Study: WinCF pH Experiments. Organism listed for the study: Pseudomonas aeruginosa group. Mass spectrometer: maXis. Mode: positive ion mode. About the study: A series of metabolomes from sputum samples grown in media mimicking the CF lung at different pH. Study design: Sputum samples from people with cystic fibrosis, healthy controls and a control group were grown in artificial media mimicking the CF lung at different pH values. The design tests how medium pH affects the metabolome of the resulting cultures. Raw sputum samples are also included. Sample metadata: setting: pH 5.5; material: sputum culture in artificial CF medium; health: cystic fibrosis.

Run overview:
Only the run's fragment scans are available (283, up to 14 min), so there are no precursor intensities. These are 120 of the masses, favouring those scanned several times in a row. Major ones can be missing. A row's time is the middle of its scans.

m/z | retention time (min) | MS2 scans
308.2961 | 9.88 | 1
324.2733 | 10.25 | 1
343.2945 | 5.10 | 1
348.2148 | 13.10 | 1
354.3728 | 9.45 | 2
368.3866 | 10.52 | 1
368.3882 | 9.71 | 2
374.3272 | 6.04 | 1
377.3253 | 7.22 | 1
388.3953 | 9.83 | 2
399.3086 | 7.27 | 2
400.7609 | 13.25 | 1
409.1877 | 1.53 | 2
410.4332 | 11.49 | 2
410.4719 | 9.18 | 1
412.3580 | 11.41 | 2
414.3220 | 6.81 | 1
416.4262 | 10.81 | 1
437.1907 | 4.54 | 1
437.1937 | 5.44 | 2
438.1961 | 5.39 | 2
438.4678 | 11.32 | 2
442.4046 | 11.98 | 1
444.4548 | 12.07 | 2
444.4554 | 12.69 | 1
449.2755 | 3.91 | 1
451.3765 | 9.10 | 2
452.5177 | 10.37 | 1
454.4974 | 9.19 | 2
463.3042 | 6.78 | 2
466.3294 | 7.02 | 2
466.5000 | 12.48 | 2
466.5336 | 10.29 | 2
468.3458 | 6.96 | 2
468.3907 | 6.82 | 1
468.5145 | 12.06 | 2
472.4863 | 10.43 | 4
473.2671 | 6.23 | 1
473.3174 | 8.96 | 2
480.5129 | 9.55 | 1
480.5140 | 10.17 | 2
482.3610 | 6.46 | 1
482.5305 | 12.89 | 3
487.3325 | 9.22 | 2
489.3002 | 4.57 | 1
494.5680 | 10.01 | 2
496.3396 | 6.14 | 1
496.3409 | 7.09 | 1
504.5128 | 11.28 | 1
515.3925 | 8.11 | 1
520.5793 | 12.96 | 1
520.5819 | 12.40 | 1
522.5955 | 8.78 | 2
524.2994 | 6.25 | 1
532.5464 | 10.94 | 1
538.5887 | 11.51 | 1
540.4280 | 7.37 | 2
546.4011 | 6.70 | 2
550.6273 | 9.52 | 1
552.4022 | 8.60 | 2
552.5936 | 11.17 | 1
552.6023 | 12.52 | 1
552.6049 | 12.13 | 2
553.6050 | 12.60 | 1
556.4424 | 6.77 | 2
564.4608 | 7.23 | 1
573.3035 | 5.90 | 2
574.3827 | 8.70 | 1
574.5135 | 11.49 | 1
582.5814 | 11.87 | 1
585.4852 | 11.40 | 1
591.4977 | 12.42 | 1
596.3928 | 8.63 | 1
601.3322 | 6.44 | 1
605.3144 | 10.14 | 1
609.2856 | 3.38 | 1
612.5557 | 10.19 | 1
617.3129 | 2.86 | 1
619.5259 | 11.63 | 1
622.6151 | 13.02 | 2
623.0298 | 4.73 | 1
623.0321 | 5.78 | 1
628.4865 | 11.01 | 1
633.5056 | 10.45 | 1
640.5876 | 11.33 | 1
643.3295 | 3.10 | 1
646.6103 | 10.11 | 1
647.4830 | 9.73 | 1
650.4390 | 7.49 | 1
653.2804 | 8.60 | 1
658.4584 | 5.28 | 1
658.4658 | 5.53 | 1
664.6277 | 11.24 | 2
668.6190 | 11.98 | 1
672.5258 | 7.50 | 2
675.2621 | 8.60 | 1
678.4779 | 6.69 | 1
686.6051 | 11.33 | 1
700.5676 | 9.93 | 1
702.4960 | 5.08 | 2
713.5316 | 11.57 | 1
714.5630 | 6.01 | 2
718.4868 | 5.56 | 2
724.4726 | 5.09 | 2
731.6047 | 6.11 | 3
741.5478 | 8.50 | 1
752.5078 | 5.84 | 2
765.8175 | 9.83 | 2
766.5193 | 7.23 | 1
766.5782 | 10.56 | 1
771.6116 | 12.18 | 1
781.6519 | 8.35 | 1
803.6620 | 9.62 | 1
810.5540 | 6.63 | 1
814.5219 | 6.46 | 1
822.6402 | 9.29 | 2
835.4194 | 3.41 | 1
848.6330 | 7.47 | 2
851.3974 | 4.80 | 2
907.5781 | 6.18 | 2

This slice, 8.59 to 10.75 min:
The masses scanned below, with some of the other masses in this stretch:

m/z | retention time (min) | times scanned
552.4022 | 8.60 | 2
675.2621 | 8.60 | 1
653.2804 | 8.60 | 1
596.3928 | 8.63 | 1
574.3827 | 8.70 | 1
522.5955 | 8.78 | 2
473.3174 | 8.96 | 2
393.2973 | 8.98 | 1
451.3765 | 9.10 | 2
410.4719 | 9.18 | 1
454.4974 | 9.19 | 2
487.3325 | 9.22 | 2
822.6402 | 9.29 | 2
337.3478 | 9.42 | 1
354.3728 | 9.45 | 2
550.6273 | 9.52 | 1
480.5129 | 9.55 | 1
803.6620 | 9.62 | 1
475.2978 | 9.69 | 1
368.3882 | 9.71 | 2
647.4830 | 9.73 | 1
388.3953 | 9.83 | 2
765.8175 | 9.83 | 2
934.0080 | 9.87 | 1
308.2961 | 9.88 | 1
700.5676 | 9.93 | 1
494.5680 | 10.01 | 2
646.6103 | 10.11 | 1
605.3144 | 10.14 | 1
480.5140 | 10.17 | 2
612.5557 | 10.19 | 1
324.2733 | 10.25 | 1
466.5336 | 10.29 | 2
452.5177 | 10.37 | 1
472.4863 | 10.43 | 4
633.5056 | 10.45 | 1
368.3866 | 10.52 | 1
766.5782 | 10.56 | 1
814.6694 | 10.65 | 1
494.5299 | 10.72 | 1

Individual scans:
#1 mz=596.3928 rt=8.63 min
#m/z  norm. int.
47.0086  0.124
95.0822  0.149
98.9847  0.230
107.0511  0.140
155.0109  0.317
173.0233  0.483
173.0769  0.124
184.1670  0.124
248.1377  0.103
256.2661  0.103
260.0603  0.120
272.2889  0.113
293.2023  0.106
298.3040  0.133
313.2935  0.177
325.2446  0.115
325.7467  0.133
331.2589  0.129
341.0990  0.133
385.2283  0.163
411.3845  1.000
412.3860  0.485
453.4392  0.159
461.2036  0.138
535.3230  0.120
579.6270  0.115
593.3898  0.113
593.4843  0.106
Tentatively the lipid PS O-23:0 (C29H58NO9P, [M+H]+).

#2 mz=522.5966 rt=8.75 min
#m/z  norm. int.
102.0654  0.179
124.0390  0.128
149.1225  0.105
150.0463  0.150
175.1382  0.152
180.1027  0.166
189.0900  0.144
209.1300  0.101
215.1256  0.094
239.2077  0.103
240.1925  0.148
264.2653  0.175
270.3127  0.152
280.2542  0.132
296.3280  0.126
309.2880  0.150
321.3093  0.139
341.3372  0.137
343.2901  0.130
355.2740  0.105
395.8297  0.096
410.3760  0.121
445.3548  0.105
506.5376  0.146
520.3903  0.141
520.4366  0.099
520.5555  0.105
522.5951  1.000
Ion formula probably C36H76N+. Much of the strong signal is not assigned to this ion.

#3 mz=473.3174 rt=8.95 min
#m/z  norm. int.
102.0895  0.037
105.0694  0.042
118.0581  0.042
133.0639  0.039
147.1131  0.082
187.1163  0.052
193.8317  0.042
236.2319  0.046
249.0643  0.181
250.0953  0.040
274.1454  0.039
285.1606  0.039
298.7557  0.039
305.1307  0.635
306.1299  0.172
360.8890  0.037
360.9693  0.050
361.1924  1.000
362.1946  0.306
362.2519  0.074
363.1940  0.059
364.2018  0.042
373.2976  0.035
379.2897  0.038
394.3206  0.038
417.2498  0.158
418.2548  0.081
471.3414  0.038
Ion C29H46O3P+, likely [M+H]+ of C29H45O3P; structure open. This scan alone may not settle the call. (p = 0.70).
Assigned peaks: 361.1924 C21H30O3P+; 305.1307 C17H22O3P+; 105.0694 C8H9+
Ranked candidates for C29H45O3P [M+H]+: 0.19 bis(2,4-ditert-butylphenyl) methyl phosphite, COP(Oc1ccc(C(C)(C)C)cc1C(C)(C)C)Oc1ccc(C(C)(C)C)cc1C(C)(C)C; 0.10 CC(C)(C)c1ccc(OP(C)(=O)Oc2ccc(C(C)(C)C)cc2C(C)(C)C)c(C(C)(C)C)c1; 0.71 something else

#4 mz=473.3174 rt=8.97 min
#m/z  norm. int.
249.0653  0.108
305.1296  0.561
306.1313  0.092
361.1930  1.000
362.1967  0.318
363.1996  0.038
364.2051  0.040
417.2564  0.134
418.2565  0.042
Ion C29H46O3P+, likely [M+H]+ of C29H45O3P; structure open. (p = 0.92). Class: Benzene and substituted derivatives.
Assigned peaks: 417.2564 C25H38O3P+; 361.1930 C21H30O3P+; 305.1296 C17H22O3P+
Ranked candidates for C29H45O3P [M+H]+: 0.25 CC(C)(C)c1ccc(OP(C)(=O)Oc2ccc(C(C)(C)C)cc2C(C)(C)C)c(C(C)(C)C)c1; 0.14 bis(2,4-ditert-butylphenyl) methyl phosphite, COP(Oc1ccc(C(C)(C)C)cc1C(C)(C)C)Oc1ccc(C(C)(C)C)cc1C(C)(C)C; 0.11 Cc1cc(C(C)(C)C)c(OP(O)Oc2ccc(C(C)(C)C)cc2C(C)(C)C)c(C(C)(C)C)c1; 0.50 something else

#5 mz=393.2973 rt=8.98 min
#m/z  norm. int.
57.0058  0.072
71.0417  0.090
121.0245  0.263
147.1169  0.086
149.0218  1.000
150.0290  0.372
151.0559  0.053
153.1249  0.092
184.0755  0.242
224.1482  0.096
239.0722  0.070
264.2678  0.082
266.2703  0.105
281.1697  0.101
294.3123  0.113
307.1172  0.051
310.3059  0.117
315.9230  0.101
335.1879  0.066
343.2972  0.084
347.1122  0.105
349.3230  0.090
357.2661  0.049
Ion C22H42NaO4+, likely [M+Na]+ of C22H42O4; structure open. This scan alone may not settle the call. (p = 0.77).
Assigned peaks: 153.1249 C8H18NaO+; 147.1169 C11H15+
Ranked candidates for C22H42O4 [M+Na]+: 0.16 Dioctyl adipate, CCCCCCCCOC(=O)CCCCC(=O)OCCCCCCCC; 0.84 something else

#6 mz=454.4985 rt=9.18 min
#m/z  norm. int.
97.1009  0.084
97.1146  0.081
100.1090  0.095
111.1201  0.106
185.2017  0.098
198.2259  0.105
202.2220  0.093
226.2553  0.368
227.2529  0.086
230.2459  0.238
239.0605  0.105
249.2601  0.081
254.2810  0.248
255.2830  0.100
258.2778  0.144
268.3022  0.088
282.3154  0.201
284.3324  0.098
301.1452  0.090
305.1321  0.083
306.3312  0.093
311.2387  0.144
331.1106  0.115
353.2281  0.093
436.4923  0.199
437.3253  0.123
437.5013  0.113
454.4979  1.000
Ion formula probably C30H64NO+.

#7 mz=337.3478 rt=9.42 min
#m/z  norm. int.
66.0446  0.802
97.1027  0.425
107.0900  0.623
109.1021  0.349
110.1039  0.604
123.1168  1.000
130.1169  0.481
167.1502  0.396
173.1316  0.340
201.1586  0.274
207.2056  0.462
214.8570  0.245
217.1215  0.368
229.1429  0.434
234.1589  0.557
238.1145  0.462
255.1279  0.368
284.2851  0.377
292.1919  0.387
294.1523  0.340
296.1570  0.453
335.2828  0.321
By mass alone: 123.1168 C9H15+, 109.1021 C8H13+. Formula: undetermined. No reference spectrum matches.

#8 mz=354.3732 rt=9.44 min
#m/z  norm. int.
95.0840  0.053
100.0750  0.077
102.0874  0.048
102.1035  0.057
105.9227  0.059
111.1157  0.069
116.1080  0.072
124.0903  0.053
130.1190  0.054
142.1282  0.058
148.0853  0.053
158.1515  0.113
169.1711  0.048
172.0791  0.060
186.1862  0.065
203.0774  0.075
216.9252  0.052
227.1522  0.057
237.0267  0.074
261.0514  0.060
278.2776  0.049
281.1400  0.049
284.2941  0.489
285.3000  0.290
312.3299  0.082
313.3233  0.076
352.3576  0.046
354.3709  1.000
Ion C23H48NO+, likely [M+H]+ of C23H47NO; structure open.

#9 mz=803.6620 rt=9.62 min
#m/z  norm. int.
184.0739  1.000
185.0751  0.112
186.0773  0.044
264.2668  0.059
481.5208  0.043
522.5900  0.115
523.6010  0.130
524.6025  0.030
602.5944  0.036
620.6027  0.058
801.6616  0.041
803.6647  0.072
Tentatively the lipid SM 40:1;O3 (C45H91N2O7P, [M+H]+). (p = 0.64).
Assigned peaks: 264.2668 C18H34N+; 184.0739 C5H15NO4P+

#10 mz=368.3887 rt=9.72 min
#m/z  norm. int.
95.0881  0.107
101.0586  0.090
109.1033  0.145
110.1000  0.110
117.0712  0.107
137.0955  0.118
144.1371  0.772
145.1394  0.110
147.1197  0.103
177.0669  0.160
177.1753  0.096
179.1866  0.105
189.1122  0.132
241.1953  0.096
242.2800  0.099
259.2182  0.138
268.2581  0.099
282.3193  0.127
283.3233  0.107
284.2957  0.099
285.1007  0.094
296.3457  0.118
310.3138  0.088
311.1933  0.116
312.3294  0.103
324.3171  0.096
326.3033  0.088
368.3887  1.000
Ion formula probably C24H50NO+.

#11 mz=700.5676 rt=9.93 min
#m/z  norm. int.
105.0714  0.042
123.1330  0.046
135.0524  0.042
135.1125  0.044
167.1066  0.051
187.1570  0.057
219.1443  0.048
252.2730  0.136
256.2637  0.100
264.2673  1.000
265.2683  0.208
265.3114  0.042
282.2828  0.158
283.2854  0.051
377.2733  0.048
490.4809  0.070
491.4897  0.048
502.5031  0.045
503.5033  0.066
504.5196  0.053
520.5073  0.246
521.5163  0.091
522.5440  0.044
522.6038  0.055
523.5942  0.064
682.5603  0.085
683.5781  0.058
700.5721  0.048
Ion C40H78NO8+, likely [M+H]+ of C40H77NO8; structure open. (p = 0.92). Class: Sphingolipids.
Assigned peaks: 700.5721 C40H78NO8+ precursor; 682.5603 C40H76NO7+; 520.5073 C34H66NO2+; 264.2673 C18H34N+; 256.2637 C16H34NO+; 167.1066 C10H15O2+

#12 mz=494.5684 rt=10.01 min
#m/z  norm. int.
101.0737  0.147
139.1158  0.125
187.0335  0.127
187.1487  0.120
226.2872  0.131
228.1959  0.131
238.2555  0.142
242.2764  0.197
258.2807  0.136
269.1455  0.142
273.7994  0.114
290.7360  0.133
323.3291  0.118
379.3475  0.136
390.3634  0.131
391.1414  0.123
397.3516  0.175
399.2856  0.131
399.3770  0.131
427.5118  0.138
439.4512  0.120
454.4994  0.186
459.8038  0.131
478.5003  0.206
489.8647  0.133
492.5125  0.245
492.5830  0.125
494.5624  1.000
Ion formula probably C34H72N+. This scan alone may not settle the call. Much of the strong signal is not assigned to this ion.

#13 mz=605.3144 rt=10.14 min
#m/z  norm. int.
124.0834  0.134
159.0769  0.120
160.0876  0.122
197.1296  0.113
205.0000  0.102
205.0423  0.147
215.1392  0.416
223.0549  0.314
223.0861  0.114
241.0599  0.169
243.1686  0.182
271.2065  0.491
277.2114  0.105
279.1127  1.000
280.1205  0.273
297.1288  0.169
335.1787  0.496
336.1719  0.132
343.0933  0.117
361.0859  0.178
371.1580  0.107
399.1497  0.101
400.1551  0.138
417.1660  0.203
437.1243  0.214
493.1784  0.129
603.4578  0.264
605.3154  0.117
[M+H]+ of C33H50O6P2; best candidate, uncertain: Bis (2,4-di-tert-butylphenyl) pentaerythritol diphosphite, CC(C)(C)c1ccc(OP2OCC3(CO2)COP(Oc2ccc(C(C)(C)C)cc2C(C)(C)C)OC3)c(C(C)(C)C)c1. (p = 0.54). Class: Benzene and substituted derivatives.
Assigned peaks: 605.3154 C33H51O6P2+ precursor; 437.1243 C21H27O6P2+; 400.1551 C19H30O5P2+•; 399.1497 C19H29O5P2+; 336.1719 C22H24O3+•; 335.1787 C19H28O3P+; 297.1288 C22H17O+; 280.1205 C15H21O3P+•; 271.2065 C19H27O+; 197.1296 C8H22O3P+; 160.0876 C11H12O+•
Ranked candidates for C33H50O6P2 [M+H]+: 0.54 Bis (2,4-di-tert-butylphenyl) pentaerythritol diphosphite, CC(C)(C)c1ccc(OP2OCC3(CO2)COP(Oc2ccc(C(C)(C)C)cc2C(C)(C)C)OC3)c(C(C)(C)C)c1; 0.05 CC(C)(C)c1ccc(C(C)(C)C)c(OP2OCC3(CO2)COP(Oc2cc(C(C)(C)C)ccc2C(C)(C)C)OC3)c1; 0.03 CC(C)(C)c1cccc(C(C)(C)C)c1OP1OCC2(CO1)COP(Oc1c(C(C)(C)C)cccc1C(C)(C)C)OC2; 0.03 CC(C)(C)c1ccc(OP2COC3(CO2)COP(Oc2ccc(C(C)(C)C)cc2C(C)(C)C)OC3)c(C(C)(C)C)c1; 0.35 something else

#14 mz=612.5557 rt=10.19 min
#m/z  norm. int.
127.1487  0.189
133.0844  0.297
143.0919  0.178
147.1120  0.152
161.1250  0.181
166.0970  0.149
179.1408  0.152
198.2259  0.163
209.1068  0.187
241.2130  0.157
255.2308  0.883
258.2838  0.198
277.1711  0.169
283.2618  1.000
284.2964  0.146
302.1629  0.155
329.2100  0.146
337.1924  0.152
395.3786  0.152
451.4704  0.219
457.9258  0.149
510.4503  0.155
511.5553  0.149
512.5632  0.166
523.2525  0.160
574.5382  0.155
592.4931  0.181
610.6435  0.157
Ion formula probably C37H74NO5+. Much of the strong signal is not assigned to this ion.

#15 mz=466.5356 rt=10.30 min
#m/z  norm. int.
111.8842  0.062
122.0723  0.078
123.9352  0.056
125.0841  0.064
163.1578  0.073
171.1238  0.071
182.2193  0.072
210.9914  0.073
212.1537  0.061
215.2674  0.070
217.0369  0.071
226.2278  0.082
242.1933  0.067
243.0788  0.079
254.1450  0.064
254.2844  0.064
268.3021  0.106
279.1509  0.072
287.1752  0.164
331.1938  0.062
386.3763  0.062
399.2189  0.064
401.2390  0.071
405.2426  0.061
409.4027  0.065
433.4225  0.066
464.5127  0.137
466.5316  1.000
Ion formula probably C32H68N+. This scan alone may not settle the call.

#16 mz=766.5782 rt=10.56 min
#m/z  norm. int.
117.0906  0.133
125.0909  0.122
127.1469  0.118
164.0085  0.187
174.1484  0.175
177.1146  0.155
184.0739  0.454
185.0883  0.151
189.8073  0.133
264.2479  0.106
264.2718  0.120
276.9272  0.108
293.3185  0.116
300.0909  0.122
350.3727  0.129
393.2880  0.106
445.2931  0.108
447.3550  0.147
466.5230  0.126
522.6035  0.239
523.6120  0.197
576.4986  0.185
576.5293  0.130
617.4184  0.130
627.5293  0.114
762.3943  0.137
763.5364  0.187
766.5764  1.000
Level 3: PC O-36:5 | C44H80NO7P | [M+H]+. Only the total of carbons and double bonds is known.
Assigned peaks: 766.5764 C44H81NO7P+ precursor; 576.4986 C36H66NO4+; 393.2880 C23H39NO4+•; 300.0909 C17H17O3P+•; 293.3185 C21H41+; 184.0739 C5H15NO4P+; 174.1484 C9H20NO2+; 117.0906 C6H13O2+

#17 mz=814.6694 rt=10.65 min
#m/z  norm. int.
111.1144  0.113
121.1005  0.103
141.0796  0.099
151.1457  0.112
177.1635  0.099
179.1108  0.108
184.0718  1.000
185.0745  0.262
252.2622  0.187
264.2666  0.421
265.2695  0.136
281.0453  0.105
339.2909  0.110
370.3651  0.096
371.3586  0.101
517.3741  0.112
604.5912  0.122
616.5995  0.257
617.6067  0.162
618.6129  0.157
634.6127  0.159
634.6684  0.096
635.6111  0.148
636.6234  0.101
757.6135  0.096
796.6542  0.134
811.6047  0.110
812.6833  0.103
Ion formula probably C47H93NO7P+. (p = 0.57).
Assigned peaks: 796.6542 C47H91NO6P+; 635.6111 C45H79O+; 634.6127 C41H80NO3+; 616.5995 C41H78NO2+; 370.3651 C23H48NO2+; 264.2666 C18H34N+; 177.1635 C13H21+; 121.1005 C9H13+

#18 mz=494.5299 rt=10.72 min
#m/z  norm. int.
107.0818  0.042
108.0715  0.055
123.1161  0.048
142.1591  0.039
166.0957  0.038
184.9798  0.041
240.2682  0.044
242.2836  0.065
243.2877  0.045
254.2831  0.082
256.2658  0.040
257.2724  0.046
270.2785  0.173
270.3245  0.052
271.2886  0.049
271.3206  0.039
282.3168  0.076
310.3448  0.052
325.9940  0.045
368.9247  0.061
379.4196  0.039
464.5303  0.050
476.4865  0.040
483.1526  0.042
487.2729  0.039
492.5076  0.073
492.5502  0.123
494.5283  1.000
Ion formula probably C33H68NO+.

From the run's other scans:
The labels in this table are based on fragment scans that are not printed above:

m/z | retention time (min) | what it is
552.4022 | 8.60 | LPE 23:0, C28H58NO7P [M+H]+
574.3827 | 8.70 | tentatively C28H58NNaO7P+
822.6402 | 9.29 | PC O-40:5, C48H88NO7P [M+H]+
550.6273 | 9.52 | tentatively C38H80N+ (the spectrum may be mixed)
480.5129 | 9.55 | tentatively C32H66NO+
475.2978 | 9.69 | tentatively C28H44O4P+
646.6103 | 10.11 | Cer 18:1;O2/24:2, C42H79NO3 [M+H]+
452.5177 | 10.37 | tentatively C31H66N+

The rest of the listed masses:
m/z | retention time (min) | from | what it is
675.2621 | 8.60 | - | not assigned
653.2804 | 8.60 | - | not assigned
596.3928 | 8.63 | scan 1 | tentatively PS O-23:0, C29H58NO9P [M+H]+
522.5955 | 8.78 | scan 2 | tentatively C36H76N+ (the spectrum may be mixed)
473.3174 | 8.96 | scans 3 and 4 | probably C29H45O3P [M+H]+
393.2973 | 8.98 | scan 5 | probably C22H42O4 [M+Na]+
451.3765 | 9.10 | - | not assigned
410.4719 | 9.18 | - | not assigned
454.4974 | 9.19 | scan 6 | tentatively C30H64NO+
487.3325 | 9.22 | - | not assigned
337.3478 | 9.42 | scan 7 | not assigned
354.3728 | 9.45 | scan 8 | probably C23H47NO [M+H]+
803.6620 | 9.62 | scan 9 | tentatively SM 40:1;O3, C45H91N2O7P [M+H]+
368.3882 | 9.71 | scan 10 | tentatively C24H50NO+
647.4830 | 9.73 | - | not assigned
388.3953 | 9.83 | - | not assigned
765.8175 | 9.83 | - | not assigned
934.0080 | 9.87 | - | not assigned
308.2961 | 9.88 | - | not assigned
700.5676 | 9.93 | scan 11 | probably C40H77NO8 [M+H]+
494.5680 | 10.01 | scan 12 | tentatively C34H72N+ (the spectrum may be mixed)
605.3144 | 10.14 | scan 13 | tentatively Bis (2,4-di-tert-butylphenyl) pentaerythritol diphosphite, C33H50O6P2 [M+H]+, usually a lab contaminant
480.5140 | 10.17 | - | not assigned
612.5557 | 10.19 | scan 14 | tentatively C37H74NO5+ (the spectrum may be mixed)
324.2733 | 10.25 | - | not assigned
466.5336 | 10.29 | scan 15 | tentatively C32H68N+
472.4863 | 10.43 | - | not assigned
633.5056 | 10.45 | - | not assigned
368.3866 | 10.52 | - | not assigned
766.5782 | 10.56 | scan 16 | PC O-36:5, C44H80NO7P [M+H]+
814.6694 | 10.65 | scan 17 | tentatively C47H93NO7P+
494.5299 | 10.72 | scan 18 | tentatively C33H68NO+